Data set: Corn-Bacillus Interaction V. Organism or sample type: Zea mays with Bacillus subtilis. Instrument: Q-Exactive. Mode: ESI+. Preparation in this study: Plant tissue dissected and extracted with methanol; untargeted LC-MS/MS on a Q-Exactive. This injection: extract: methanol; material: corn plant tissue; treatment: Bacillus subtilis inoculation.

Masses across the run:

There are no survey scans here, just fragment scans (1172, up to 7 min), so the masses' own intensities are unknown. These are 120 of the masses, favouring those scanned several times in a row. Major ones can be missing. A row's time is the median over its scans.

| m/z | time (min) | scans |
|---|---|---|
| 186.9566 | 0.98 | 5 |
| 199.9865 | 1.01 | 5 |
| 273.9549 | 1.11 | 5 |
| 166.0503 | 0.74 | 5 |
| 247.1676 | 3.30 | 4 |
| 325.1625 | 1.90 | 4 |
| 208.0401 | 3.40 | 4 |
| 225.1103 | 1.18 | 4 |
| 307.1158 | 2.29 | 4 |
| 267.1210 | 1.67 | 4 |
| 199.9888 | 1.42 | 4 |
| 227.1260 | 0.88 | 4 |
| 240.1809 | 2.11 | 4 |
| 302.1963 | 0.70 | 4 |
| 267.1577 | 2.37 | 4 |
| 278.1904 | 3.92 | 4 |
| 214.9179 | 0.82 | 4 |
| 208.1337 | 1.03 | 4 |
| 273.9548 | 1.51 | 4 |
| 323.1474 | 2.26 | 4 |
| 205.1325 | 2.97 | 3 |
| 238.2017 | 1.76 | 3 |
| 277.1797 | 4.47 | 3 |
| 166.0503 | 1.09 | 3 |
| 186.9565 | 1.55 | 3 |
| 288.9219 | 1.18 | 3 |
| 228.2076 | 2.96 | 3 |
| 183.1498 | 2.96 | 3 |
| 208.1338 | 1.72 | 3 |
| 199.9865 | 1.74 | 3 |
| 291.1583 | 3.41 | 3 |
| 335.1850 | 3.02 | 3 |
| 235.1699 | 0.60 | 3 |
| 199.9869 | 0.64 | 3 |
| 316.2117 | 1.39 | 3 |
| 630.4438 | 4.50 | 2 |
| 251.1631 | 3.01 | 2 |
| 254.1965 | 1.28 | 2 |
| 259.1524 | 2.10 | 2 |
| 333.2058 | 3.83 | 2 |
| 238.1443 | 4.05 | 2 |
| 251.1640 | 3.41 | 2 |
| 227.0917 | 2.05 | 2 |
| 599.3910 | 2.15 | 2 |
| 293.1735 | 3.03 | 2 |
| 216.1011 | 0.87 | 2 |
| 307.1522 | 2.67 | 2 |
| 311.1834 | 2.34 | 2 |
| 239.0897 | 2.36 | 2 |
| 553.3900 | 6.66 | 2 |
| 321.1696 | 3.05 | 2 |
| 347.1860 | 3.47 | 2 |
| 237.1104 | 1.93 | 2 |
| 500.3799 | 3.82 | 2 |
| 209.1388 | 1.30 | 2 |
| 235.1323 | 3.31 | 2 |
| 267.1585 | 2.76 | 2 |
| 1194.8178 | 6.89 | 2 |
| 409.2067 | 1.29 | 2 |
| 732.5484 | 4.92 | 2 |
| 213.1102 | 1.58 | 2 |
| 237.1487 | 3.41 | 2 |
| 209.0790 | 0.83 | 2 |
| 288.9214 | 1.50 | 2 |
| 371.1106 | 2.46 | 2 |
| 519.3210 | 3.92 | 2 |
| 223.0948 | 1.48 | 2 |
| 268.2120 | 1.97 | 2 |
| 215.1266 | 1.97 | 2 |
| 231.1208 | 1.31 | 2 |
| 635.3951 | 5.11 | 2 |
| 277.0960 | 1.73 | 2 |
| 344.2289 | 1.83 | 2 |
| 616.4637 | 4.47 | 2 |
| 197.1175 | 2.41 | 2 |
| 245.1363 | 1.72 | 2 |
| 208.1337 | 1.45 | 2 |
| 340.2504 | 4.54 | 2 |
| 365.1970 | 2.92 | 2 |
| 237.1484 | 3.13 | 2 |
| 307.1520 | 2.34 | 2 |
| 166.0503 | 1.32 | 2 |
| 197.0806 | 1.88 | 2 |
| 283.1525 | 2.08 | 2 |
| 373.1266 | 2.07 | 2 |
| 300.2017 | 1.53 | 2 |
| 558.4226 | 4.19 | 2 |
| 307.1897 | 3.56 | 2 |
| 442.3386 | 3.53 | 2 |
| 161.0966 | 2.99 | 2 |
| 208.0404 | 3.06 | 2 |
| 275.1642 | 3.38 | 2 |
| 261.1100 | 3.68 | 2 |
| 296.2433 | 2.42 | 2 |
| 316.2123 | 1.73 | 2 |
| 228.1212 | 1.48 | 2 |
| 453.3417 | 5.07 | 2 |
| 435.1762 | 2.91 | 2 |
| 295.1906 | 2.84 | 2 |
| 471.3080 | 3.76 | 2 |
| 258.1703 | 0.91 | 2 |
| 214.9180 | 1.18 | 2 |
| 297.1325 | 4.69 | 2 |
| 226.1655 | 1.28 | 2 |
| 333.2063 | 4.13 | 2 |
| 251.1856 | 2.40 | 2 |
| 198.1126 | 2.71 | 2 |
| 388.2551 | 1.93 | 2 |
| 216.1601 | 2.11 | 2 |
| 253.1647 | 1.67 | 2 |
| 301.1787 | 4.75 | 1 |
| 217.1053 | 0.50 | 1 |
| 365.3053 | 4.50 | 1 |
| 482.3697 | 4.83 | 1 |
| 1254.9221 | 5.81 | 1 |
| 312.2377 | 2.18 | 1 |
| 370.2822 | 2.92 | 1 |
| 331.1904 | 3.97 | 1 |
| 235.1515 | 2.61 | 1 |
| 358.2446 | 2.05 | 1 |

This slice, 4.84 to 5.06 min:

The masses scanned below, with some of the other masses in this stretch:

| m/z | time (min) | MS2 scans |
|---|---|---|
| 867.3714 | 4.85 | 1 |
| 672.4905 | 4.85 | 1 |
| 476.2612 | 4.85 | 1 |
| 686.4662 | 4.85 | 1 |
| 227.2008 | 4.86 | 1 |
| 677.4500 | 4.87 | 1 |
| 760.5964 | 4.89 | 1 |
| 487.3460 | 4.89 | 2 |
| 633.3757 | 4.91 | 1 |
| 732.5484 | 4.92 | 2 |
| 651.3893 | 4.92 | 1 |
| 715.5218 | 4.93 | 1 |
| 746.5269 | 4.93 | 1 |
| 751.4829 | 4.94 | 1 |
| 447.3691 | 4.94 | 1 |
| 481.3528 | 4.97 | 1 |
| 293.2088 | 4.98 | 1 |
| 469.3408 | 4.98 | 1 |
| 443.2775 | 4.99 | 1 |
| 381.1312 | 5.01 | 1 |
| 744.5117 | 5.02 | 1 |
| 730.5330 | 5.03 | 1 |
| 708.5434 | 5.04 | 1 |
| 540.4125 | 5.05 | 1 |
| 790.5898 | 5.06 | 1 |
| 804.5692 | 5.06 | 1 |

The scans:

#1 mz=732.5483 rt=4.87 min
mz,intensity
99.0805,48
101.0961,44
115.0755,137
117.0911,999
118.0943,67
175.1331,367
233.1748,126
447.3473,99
[M+NH4]+ of C36H74O13; best candidate, uncertain: PPG (12), CC(O)COC(C)COC(C)COC(C)COC(C)COC(C)COC(C)COC(C)COC(C)COC(C)COC(C)COC(C)CO. (p = 0.69). Class: Organooxygen compounds.
Ranked candidates for C36H74O13 [M+NH4]+:
  PPG (12), CC(O)COC(C)COC(C)COC(C)COC(C)COC(C)COC(C)COC(C)COC(C)COC(C)COC(C)COC(C)CO, p=69%
  OCCCOCCCOCCCOCCCOCCCOCCCOCCCOCCCOCCCOCCCOCCCOCCCO, p=5%
  something else, p=26%
Peak assignments:
  99.0805 = C6H11O+
  101.0961 = C6H13O+
  115.0755 = C6H11O2+
  117.0911 = C6H13O2+
  175.1331 = C9H19O3+
  233.1748 = C12H25O4+

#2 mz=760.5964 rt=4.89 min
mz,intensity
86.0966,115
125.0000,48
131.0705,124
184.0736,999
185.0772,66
Fragments with one fitting formula: 131.0705 C6H11O3+, 86.0966 C5H12N+. Formula: undetermined. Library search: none.

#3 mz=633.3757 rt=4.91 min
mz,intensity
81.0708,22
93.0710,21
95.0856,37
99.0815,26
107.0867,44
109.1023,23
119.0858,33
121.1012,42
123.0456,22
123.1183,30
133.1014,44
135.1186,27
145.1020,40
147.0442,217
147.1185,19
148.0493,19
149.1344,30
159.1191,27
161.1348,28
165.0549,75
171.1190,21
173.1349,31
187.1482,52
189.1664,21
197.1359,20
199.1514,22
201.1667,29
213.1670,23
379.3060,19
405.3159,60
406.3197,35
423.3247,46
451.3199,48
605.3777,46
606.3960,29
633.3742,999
Fragments with one fitting formula: 145.1020 C11H13+, 133.1014 C10H13+, 121.1012 C9H13+, 119.0858 C9H11+, 95.0856 C7H11+. Formula: undetermined. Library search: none.

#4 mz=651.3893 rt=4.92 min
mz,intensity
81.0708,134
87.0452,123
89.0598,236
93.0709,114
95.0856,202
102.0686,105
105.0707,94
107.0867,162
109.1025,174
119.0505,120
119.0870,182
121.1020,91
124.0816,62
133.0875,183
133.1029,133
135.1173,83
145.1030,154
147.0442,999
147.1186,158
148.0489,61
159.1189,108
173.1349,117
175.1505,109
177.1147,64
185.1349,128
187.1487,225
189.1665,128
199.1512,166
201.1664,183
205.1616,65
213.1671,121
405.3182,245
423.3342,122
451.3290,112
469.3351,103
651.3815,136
Fragments with one fitting formula: 135.1173 C10H15+, 121.1020 C9H13+, 105.0707 C8H9+, 95.0856 C7H11+, 89.0598 C4H9O2+. Often a marker: 89.0598 (polyethylene glycol unit); isomers are possible. Formula: undetermined. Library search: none.

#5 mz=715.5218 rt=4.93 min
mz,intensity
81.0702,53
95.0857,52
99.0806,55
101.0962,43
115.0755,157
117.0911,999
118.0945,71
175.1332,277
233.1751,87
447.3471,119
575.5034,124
Comes out with scan 1, and together they fit one molecule, C36H74O13, as [M+NH4]+ there and [M+H]+ here. [M+H]+ of C36H74O13; best candidate, uncertain: PPG (12), CC(O)COC(C)COC(C)COC(C)COC(C)COC(C)COC(C)COC(C)COC(C)COC(C)COC(C)COC(C)CO. (p = 0.67). Class: Organooxygen compounds.
Ranked candidates for C36H74O13 [M+H]+:
  PPG (12), CC(O)COC(C)COC(C)COC(C)COC(C)COC(C)COC(C)COC(C)COC(C)COC(C)COC(C)COC(C)CO, p=67%
  something else, p=33%
Peak assignments:
  81.0702 = C6H9+
  95.0857 = C7H11+
  99.0806 = C6H11O+
  101.0962 = C6H13O+
  115.0755 = C6H11O2+
  117.0911 = C6H13O2+
  175.1332 = C9H19O3+
  233.1751 = C12H25O4+

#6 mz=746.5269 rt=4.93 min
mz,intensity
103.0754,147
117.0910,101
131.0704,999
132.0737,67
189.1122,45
Likely formula C36H72O14 ([M+NH4]+, ion C36H76NO14+). (p = 0.74).
Ranked candidates for C36H72O14 [M+NH4]+:
  CC(O)COC(C)COC(C)COC(C)COC(C)COC(C)COC(C)COC(C)COC(C)COC(C)COC(C)COC(C)C(=O)O (in silico), p=10%
  CC(O)COC(C)COC(C)COC(C)COC(C)COC(C)COC(C)COC(C)COC(C)COC(C)COC(C)COCCC(=O)O, p=5%
  something else, p=85%
Peak assignments:
  103.0754 = C5H11O2+
  117.0910 = C6H13O2+
  131.0704 = C6H11O3+
  189.1122 = C9H17O4+

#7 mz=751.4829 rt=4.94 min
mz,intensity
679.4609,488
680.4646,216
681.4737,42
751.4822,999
Comes out with scan 6, and together they fit one molecule, C36H72O14, as [M+NH4]+ there and [M+Na]+ here. That would make the ion C36H72NaO14+.

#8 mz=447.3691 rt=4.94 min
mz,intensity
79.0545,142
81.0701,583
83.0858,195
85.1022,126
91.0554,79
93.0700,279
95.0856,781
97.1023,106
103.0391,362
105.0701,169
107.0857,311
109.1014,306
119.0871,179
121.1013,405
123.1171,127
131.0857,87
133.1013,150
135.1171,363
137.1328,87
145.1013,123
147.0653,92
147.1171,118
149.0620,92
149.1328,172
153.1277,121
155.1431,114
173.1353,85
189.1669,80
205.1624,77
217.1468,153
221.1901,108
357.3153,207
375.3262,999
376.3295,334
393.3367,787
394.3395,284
Likely formula C25H50O6 ([M+H]+, ion C25H51O6+). (p = 0.87).
Peak assignments:
  79.0545 = C6H7+
  81.0701 = C6H9+
  83.0858 = C6H11+
  85.1022 = C6H13+
  93.0700 = C7H9+
  95.0856 = C7H11+
  103.0391 = C4H7O3+
  105.0701 = C8H9+
  107.0857 = C8H11+
  109.1014 = C8H13+
  121.1013 = C9H13+
  123.1171 = C9H15+
  131.0857 = C10H11+
  133.1013 = C10H13+
  135.1171 = C10H15+
  137.1328 = C10H17+
  145.1013 = C11H13+
  147.0653 = C6H11O4+
  147.1171 = C11H15+
  149.1328 = C11H17+
  153.1277 = C10H17O+
  155.1431 = C10H19O+
  221.1901 = C15H25O+
  357.3153 = C25H41O+
  375.3262 = C25H43O2+
  393.3367 = C25H45O3+ (loss of 3 H2O)

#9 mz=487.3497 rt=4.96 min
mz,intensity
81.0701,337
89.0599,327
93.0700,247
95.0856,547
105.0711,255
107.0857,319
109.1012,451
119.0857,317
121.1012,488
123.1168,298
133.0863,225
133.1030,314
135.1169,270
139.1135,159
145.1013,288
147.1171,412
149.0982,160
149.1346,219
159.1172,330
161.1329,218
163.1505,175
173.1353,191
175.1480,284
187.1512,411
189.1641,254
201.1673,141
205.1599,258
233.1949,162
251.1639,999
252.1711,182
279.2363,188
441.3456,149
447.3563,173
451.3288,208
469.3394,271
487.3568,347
Precursor loses H2O to 469.3394, 2 H2O to 451.3288. Fragments with one fitting formula: 161.1329 C12H17+, 159.1172 C12H15+, 147.1171 C11H15+, 145.1013 C11H13+, 135.1169 C10H15+, 133.0863 C6H13O3+, 123.1168 C9H15+, 121.1012 C9H13+, 119.0857 C9H11+, 109.1012 C8H13+, 107.0857 C8H11+, 95.0856 C7H11+, 93.0700 C7H9+, 89.0599 C4H9O2+, 81.0701 C6H9+. Often a marker: 133.0863 (polyethylene glycol unit), 89.0599 (polyethylene glycol unit); isomers are possible. Ranked ion formulas (unconfirmed): C24H47N4O6+ 0.40. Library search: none.

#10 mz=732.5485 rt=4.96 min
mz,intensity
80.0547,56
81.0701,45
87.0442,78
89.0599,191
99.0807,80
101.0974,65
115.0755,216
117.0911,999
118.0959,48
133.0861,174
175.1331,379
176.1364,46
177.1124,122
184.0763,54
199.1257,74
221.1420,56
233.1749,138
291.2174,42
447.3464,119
[M+NH4]+ of C36H74O13; best candidate, uncertain: PPG (12), CC(O)COC(C)COC(C)COC(C)COC(C)COC(C)COC(C)COC(C)COC(C)COC(C)COC(C)COC(C)CO. (p = 0.67). Class: Organooxygen compounds.
Ranked candidates for C36H74O13 [M+NH4]+:
  PPG (12), CC(O)COC(C)COC(C)COC(C)COC(C)COC(C)COC(C)COC(C)COC(C)COC(C)COC(C)COC(C)CO, p=67%
  OCCCOCCCOCCCOCCCOCCCOCCCOCCCOCCCOCCCOCCCOCCCOCCCO, p=5%
  something else, p=28%
Peak assignments:
  81.0701 = C6H9+
  87.0442 = C4H7O2+
  89.0599 = C4H9O2+
  99.0807 = C6H11O+
  115.0755 = C6H11O2+
  117.0911 = C6H13O2+
  133.0861 = C6H13O3+
  175.1331 = C9H19O3+
  177.1124 = C8H17O4+
  184.0763 = C12H10NO+
  233.1749 = C12H25O4+
  291.2174 = C15H31O5+

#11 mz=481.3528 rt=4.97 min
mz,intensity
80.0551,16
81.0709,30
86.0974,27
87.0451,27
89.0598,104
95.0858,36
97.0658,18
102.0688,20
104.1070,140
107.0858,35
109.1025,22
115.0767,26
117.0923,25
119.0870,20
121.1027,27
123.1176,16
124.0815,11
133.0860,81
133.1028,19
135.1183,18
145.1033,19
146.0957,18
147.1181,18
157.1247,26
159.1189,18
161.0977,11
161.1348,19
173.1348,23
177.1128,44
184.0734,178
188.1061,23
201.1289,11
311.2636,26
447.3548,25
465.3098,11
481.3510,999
Fragments with one fitting formula: 133.0860 C6H13O3+, 123.1176 C9H15+, 107.0858 C8H11+, 104.1070 C5H14NO+, 95.0858 C7H11+, 89.0598 C4H9O2+. Often a marker: 133.0860 (polyethylene glycol unit), 104.1070 (choline), 89.0598 (polyethylene glycol unit); isomers are possible. Formula: undetermined. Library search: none.

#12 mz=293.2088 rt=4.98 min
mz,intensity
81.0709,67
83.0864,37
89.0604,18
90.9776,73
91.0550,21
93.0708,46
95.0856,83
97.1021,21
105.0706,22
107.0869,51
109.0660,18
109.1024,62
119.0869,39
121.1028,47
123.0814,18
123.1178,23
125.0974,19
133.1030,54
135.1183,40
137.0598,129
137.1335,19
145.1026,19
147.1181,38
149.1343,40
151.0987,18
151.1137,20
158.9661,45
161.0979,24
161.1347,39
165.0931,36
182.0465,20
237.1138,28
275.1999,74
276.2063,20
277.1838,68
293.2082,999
Ion formula probably C16H30NaO3+. Possibly formed in the source.

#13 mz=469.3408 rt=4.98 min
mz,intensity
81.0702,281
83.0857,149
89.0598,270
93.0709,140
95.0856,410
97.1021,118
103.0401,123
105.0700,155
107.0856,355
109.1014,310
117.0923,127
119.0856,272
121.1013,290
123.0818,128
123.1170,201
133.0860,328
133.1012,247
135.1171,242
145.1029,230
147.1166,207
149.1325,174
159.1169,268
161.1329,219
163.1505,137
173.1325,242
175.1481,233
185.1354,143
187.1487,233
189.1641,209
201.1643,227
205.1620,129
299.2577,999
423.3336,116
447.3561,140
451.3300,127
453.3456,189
Precursor loses H2O to 451.3300, CH2O2 to 423.3336. Fragments with one fitting formula: 173.1325 C13H17+, 161.1329 C12H17+, 159.1169 C12H15+, 149.1325 C11H17+, 147.1166 C11H15+, 135.1171 C10H15+, 133.1012 C10H13+, 133.0860 C6H13O3+, 123.1170 C9H15+, 121.1013 C9H13+, 119.0856 C9H11+, 109.1014 C8H13+, 107.0856 C8H11+, 105.0700 C8H9+, 95.0856 C7H11+, 89.0598 C4H9O2+, 83.0857 C6H11+, 81.0702 C6H9+. Often a marker: 133.0860 (polyethylene glycol unit), 89.0598 (polyethylene glycol unit); isomers are possible. Ranked ion formulas (unconfirmed): C24H45N4O5+ 0.30. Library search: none.

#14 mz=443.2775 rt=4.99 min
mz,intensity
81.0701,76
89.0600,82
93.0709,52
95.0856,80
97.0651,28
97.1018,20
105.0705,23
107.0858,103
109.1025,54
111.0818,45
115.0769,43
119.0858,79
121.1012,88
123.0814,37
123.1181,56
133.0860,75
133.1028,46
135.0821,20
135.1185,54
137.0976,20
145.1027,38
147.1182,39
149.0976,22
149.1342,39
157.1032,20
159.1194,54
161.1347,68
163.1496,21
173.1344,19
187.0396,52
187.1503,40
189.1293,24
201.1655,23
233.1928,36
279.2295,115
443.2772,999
Likely formula C25H40O5 ([M+Na]+, ion C25H40NaO5+). This scan alone may not settle the call. (p = 0.80).
Peak assignments:
  81.0701 = C6H9+
  93.0709 = C7H9+
  95.0856 = C7H11+
  97.0651 = C6H9O+
  97.1018 = C7H13+
  105.0705 = C8H9+
  107.0858 = C8H11+
  119.0858 = C9H11+
  121.1012 = C9H13+
  123.0814 = C8H11O+
  187.0396 = C11H7O3+
  279.2295 = C16H32NaO2+ (loss of C9H8O3)
  443.2772 = precursor

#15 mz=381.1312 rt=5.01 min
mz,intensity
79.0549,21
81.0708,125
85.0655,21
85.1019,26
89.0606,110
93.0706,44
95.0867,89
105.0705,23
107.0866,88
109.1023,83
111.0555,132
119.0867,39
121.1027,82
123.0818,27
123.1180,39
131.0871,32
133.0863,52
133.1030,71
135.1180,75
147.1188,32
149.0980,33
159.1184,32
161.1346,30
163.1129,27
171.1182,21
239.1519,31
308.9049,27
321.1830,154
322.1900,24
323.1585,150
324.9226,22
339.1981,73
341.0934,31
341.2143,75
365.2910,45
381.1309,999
Likely formula C20H22O6 ([M+Na]+, ion C20H22NaO6+).

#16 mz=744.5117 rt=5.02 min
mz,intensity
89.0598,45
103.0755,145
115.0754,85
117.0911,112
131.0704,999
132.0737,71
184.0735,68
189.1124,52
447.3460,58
Fragments with one fitting formula: 131.0704 C6H11O3+, 117.0911 C6H13O2+, 115.0754 C6H11O2+, 103.0755 C5H11O2+. Ranked ion formulas (unconfirmed): C40H76NO7P2+ 0.30. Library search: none.

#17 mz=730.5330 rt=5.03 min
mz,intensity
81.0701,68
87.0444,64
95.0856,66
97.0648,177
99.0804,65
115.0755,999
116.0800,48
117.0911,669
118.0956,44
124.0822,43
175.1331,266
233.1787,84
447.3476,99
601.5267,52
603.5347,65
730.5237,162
Likely formula C36H72O13 ([M+NH4]+, ion C36H76NO13+). (p = 0.76).
Ranked candidates for C36H72O13 [M+NH4]+:
  CC(O)COC(C)COC(C)COC(C)COC(C)COC(C)COC(C)COC(C)COC(C)COC(C)COC(C)COCC1CO1 (in silico), p=11%
  something else, p=89%
Peak assignments:
  81.0701 = C6H9+
  87.0444 = C4H7O2+
  95.0856 = C7H11+
  97.0648 = C6H9O+
  99.0804 = C6H11O+
  115.0755 = C6H11O2+
  117.0911 = C6H13O2+
  175.1331 = C9H19O3+
  730.5237 = precursor

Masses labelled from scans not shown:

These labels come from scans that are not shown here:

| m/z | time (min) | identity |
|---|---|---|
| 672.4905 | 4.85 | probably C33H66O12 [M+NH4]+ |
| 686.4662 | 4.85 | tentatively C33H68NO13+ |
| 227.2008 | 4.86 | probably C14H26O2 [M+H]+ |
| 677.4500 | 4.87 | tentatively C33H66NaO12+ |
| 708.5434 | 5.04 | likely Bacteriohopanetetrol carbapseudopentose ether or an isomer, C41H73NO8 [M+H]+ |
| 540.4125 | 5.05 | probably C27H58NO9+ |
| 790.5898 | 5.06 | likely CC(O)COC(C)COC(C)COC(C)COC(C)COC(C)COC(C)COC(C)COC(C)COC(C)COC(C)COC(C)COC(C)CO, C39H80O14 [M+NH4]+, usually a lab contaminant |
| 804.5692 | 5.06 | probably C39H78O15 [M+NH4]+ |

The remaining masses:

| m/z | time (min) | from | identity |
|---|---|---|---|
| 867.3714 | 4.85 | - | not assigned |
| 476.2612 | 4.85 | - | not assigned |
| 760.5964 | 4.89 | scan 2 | not assigned |
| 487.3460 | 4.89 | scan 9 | not assigned |
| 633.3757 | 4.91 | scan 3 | not assigned |
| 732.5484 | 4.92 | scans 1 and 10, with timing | probably [M+NH4]+ of the molecule that gives 715.5218 (tentatively PPG (12)), usually a lab contaminant |
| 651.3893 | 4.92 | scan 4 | not assigned |
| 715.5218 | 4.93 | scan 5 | tentatively PPG (12), C36H74O13 [M+H]+, usually a lab contaminant |
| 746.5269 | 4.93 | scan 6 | probably C36H72O14 [M+NH4]+ |
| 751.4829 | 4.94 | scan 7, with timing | probably [M+Na]+ of the molecule that gives 746.5269 (C36H72O14) |
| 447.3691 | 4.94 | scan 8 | probably C25H50O6 [M+H]+ |
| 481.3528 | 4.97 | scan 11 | not assigned |
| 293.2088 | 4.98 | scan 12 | tentatively C16H30NaO3+ |
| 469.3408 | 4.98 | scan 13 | not assigned |
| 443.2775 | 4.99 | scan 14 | probably C25H40O5 [M+Na]+ |
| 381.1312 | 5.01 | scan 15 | probably C20H22O6 [M+Na]+ |
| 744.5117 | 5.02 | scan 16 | not assigned |
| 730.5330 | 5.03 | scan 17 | probably C36H72O13 [M+NH4]+ |

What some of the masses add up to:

- At 4.93 min, 2 masses probably come from one molecule, tentatively PPG (12) (C36H74O13), usually a lab contaminant: 715.5218 [M+H]+ and 732.5484 [M+NH4]+.
- At 4.93 min, 2 masses probably come from one molecule, C36H72O14: 746.5269 [M+NH4]+ and 751.4829 [M+Na]+.